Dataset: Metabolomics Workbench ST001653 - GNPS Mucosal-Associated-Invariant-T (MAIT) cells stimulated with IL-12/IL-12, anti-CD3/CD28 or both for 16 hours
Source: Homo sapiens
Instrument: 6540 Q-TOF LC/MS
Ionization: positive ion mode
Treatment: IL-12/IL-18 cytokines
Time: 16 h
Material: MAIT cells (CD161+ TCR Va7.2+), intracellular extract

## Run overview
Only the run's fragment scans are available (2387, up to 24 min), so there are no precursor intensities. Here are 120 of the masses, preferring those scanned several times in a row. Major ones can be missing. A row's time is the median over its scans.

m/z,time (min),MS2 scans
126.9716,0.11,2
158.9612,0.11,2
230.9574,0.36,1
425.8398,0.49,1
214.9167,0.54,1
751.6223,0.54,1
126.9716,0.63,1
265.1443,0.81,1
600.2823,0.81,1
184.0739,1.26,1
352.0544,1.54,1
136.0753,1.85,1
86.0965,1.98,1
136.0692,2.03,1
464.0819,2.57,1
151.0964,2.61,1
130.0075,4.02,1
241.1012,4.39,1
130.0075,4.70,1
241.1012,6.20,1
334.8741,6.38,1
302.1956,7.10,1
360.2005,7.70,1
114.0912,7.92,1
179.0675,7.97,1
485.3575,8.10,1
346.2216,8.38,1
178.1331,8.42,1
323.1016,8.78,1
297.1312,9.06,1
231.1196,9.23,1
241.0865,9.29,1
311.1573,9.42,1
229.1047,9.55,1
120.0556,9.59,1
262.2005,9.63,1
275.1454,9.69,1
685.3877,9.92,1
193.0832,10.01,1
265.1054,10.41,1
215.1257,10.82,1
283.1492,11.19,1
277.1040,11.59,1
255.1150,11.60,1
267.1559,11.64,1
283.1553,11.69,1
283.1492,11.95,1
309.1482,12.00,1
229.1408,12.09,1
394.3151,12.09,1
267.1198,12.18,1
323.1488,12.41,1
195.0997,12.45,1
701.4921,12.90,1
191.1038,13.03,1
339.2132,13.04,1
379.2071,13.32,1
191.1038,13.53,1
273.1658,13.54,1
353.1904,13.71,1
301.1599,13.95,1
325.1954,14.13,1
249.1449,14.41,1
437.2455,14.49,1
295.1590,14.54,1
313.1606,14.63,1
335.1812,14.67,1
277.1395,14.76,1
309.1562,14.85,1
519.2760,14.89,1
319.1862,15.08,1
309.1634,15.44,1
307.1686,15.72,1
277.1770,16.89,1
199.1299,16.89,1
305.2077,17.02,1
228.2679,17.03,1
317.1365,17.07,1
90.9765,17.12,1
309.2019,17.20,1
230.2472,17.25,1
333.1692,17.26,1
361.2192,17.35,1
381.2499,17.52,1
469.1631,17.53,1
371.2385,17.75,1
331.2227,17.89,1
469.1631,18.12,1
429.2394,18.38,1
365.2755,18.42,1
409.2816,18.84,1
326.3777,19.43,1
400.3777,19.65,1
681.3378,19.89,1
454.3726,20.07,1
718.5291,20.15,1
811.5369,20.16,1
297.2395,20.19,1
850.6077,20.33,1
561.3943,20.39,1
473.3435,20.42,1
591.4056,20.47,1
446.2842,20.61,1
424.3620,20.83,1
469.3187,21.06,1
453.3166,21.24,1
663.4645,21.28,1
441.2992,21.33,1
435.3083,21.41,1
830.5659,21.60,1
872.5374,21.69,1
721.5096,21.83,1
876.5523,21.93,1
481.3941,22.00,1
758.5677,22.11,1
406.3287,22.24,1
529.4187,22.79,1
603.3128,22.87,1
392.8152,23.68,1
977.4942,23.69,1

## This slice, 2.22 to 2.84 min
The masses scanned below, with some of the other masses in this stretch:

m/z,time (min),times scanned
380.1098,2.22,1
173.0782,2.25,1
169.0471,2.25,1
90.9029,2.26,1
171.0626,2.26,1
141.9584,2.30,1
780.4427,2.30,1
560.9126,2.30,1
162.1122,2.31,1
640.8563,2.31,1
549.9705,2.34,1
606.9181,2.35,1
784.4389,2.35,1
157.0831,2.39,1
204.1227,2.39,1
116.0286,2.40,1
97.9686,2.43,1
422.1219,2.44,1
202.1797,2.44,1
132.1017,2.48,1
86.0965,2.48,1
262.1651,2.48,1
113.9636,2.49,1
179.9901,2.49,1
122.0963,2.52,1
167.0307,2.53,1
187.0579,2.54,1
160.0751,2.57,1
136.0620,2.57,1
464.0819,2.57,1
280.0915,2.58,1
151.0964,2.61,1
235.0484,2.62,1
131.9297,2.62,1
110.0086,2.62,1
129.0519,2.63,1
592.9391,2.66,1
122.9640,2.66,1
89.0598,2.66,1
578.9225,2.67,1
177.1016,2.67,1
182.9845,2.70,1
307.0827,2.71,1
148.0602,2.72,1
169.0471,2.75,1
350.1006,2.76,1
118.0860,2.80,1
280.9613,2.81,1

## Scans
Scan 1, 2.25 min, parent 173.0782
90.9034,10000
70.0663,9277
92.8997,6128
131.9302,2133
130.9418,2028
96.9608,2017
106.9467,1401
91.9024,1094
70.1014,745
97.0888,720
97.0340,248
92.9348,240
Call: Likely inorganic or metal-containing ion. Estimated probability 0.80.

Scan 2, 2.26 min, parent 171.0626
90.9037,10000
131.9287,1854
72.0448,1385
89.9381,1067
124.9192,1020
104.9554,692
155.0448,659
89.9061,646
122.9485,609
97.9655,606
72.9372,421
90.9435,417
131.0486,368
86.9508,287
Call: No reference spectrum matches. No confident formula.

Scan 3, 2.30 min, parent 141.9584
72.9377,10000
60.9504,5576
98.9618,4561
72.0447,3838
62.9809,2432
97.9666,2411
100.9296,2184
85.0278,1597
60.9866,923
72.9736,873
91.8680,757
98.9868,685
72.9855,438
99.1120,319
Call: Likely inorganic or metal-containing ion. Estimated probability 0.65.

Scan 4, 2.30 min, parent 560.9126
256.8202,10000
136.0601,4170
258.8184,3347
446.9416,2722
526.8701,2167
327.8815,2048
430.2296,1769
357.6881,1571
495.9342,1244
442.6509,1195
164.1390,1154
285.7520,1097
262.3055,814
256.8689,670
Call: Likely inorganic or metal-containing ion. Estimated probability 0.65.

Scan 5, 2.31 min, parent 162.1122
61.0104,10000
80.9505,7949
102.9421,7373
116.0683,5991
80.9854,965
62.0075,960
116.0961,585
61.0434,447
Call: Tentative composition C7H16NO3+. Some main peaks are unassigned, so the spectrum may be mixed.

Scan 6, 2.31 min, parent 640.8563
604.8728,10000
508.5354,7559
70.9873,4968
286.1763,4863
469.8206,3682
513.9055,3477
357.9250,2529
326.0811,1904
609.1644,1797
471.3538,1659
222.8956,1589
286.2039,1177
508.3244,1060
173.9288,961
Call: Likely inorganic or metal-containing ion. Estimated probability 0.65.

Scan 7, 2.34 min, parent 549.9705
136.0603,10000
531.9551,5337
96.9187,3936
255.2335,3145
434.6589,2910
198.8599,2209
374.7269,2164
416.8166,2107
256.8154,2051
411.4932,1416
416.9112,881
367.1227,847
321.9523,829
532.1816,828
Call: Likely inorganic or metal-containing ion. Estimated probability 0.65.

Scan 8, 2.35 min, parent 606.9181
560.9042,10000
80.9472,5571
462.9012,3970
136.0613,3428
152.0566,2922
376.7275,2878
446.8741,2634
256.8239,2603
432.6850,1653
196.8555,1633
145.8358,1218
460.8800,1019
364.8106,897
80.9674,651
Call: Likely inorganic or metal-containing ion. Estimated probability 0.65.

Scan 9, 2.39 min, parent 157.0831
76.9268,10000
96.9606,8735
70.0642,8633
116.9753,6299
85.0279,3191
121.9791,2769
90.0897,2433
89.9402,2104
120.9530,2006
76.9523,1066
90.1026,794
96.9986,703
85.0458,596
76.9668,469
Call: Likely inorganic or metal-containing ion. A better scan would help confirm this. Estimated probability 0.73.

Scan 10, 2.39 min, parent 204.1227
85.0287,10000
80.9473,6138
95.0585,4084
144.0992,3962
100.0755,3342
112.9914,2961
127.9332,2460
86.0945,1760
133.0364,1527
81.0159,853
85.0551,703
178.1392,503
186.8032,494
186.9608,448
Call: The ion is C9H18NO4+.

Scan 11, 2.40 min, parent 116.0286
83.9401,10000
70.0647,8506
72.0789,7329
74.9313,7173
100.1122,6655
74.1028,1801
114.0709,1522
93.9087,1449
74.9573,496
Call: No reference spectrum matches. No confident formula.

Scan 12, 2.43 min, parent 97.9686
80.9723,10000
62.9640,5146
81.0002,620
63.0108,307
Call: Likely inorganic or metal-containing ion. Estimated probability 0.80.

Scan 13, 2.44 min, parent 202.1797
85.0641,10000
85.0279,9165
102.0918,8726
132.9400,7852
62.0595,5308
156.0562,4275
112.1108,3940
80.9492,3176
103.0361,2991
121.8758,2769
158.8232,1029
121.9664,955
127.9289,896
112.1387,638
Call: Tentatively 4-Hydroxy-1-(2-hydroxyethyl)-2,2,6,6-tetramethylpiperidine, CC1(C)CC(O)CC(C)(C)N1CCO (C11H23NO2, [M+H]+). Estimated probability 0.70.
Structure candidates for C11H23NO2 [M+H]+, most likely first: 4-Hydroxy-1-(2-hydroxyethyl)-2,2,6,6-tetramethylpiperidine, CC1(C)CC(O)CC(C)(C)N1CCO: 0.70; other: 0.30

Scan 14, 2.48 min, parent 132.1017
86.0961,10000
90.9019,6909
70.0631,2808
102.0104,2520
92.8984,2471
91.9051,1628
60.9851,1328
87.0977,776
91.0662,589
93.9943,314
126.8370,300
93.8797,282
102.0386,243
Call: Likely formula C6H13NO2 ([M+H]+, ion C6H14NO2+). Some main peaks are unassigned, so the spectrum may be mixed.

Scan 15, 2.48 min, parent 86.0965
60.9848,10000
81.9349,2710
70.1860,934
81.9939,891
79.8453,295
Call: Tentative composition C5H12N+. Some main peaks are unassigned, so the spectrum may be mixed.

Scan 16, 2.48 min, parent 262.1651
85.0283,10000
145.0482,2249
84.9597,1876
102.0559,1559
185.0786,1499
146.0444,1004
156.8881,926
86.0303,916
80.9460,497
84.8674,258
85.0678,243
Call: Tentative composition C12H24NO5+. A better scan would help confirm this. Estimated probability 0.73.

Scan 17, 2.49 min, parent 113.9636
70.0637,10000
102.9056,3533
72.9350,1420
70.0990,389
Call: Likely inorganic or metal-containing ion. A better scan would help confirm this. Estimated probability 0.67.

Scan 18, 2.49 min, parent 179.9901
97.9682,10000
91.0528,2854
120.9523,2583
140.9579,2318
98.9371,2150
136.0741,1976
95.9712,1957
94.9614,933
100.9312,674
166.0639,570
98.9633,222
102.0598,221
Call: Likely inorganic or metal-containing ion. Estimated probability 0.80.

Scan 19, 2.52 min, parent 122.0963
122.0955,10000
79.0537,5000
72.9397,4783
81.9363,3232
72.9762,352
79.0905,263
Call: The ion is C8H12N+.

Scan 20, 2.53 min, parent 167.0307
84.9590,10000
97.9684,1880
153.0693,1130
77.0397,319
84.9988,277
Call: Likely inorganic or metal-containing ion. A better scan would help confirm this. Estimated probability 0.73.

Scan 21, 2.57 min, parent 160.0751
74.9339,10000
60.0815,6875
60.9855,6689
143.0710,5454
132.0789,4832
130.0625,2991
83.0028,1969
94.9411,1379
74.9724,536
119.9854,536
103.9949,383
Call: Tentative composition C10H10NO+. A better scan would help confirm this. Some main peaks are unassigned, so the spectrum may be mixed.

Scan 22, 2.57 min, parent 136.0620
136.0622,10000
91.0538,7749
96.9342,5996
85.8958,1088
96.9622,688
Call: Tentative composition C5H6N5+. A better scan would help confirm this.

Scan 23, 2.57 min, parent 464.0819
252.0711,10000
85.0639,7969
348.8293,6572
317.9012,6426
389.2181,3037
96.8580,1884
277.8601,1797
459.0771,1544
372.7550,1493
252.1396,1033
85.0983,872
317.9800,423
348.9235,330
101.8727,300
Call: [M+H]+ of C14H18N5O11P, probably N(6)-(1,2-dicarboxyethyl)-AMP, O=C(O)CC(Nc1ncnc2c1ncn2C1OC(COP(=O)(O)O)C(O)C1O)C(=O)O. Some main peaks are unassigned, so the spectrum may be mixed.

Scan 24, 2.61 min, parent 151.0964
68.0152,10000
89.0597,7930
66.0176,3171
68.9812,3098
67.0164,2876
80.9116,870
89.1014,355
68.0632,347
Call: Likely formula C6H14O4 ([M+H]+, ion C6H15O4+). Some main peaks are unassigned, so the spectrum may be mixed.

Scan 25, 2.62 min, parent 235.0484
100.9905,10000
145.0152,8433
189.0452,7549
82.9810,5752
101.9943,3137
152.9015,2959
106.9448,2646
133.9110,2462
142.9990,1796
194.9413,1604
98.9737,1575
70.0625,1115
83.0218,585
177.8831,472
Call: Reads as calcium adduct ion (CaC7H15O6+). Estimated probability 0.66.

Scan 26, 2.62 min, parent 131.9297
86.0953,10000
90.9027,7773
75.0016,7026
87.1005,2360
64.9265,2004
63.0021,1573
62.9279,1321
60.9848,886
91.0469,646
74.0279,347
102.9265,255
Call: Likely inorganic or metal-containing ion. A better scan would help confirm this. Estimated probability 0.76.

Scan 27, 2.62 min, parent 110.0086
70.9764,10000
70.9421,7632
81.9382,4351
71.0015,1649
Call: Likely inorganic or metal-containing ion. Estimated probability 0.80.

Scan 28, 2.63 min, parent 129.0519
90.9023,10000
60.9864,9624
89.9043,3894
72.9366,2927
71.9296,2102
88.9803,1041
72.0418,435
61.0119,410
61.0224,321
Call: Likely inorganic or metal-containing ion. Estimated probability 0.80.

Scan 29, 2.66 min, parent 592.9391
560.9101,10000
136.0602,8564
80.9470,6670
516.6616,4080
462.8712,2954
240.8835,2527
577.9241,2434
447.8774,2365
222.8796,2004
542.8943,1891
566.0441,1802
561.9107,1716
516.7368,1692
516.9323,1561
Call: Likely inorganic or metal-containing ion. Estimated probability 0.65.

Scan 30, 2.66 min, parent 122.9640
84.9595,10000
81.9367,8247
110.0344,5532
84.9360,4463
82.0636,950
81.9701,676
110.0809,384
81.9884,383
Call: Likely inorganic or metal-containing ion. Estimated probability 0.80.

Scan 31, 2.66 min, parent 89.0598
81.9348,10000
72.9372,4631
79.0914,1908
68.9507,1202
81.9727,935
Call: Tentative composition C4H9O2+. A better scan would help confirm this. Some main peaks are unassigned, so the spectrum may be mixed.

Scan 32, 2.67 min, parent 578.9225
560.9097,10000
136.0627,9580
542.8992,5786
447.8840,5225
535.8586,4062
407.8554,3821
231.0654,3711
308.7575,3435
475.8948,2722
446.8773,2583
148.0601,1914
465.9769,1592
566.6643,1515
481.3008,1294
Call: Likely inorganic or metal-containing ion. Estimated probability 0.65.

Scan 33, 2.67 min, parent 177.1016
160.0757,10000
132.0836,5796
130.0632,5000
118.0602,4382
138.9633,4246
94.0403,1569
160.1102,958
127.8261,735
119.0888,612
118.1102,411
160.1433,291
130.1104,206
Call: Likely formula C10H12N2O ([M+H]+, ion C10H13N2O+). Some main peaks are unassigned, so the spectrum may be mixed.

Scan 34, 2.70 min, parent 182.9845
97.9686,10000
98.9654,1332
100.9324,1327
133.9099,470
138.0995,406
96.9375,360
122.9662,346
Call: Likely inorganic or metal-containing ion. Estimated probability 0.80.

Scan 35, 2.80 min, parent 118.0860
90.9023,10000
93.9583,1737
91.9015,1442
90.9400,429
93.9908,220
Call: Tentative composition C5H12NO2+. Some main peaks are unassigned, so the spectrum may be mixed.

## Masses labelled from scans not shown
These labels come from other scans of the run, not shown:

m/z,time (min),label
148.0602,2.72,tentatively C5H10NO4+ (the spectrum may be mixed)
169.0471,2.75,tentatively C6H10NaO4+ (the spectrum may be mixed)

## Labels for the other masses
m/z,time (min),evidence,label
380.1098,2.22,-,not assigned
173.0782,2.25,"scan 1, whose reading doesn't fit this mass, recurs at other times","not assigned (perhaps background, or a peak's tail)"
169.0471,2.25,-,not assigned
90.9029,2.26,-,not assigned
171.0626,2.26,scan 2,not assigned
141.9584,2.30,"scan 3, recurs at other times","probably an inorganic or metal-containing ion (perhaps background, or a peak's tail)"
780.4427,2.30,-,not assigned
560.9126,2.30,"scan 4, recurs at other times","probably an inorganic or metal-containing ion (perhaps background, or a peak's tail)"
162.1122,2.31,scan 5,tentatively C7H16NO3+ (the spectrum may be mixed)
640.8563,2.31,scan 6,probably an inorganic or metal-containing ion
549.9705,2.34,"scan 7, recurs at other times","probably an inorganic or metal-containing ion (perhaps background, or a peak's tail)"
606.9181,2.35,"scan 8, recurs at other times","probably an inorganic or metal-containing ion (perhaps background, or a peak's tail)"
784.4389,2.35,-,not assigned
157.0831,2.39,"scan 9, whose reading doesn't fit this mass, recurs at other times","not assigned (perhaps background, or a peak's tail)"
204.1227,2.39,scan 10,probably C9H18NO4+
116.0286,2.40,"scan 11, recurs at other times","not assigned (perhaps background, or a peak's tail)"
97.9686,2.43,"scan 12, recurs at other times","probably an inorganic or metal-containing ion (perhaps background, or a peak's tail)"
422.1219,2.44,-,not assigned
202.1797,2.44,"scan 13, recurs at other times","tentatively 4-Hydroxy-1-(2-hydroxyethyl)-2,2,6,6-tetramethylpiperidine, C11H23NO2 [M+H]+, usually a lab contaminant (perhaps background, or a peak's tail)"
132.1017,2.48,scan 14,probably C6H13NO2 [M+H]+ (the spectrum may be mixed)
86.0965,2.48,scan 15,tentatively C5H12N+ (the spectrum may be mixed)
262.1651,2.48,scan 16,tentatively C12H24NO5+
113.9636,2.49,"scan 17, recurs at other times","probably an inorganic or metal-containing ion (perhaps background, or a peak's tail)"
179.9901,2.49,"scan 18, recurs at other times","probably an inorganic or metal-containing ion (perhaps background, or a peak's tail)"
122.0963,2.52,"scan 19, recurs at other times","probably C8H12N+ (perhaps background, or a peak's tail)"
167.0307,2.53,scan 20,probably an inorganic or metal-containing ion
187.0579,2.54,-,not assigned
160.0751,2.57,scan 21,tentatively C10H10NO+ (the spectrum may be mixed)
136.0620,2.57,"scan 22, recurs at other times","tentatively C5H6N5+ (perhaps background, or a peak's tail)"
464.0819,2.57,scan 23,"likely N(6)-(1,2-dicarboxyethyl)-AMP, C14H18N5O11P [M+H]+ (the spectrum may be mixed)"
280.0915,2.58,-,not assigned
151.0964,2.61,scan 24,probably C6H14O4 [M+H]+ (the spectrum may be mixed)
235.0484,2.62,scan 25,probably a calcium adduct ion
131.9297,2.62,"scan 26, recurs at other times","probably an inorganic or metal-containing ion (perhaps background, or a peak's tail)"
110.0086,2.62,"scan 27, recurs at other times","probably an inorganic or metal-containing ion (perhaps background, or a peak's tail)"
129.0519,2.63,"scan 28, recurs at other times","probably an inorganic or metal-containing ion (perhaps background, or a peak's tail)"
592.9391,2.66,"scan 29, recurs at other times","probably an inorganic or metal-containing ion (perhaps background, or a peak's tail)"
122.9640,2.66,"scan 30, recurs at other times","probably an inorganic or metal-containing ion (perhaps background, or a peak's tail)"
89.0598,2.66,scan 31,tentatively C4H9O2+ (the spectrum may be mixed)
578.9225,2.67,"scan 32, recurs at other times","probably an inorganic or metal-containing ion (perhaps background, or a peak's tail)"
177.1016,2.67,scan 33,probably C10H12N2O [M+H]+ (the spectrum may be mixed)
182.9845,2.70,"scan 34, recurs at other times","probably an inorganic or metal-containing ion (perhaps background, or a peak's tail)"
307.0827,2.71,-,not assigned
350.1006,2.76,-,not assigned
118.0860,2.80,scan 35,tentatively C5H12NO2+ (the spectrum may be mixed)
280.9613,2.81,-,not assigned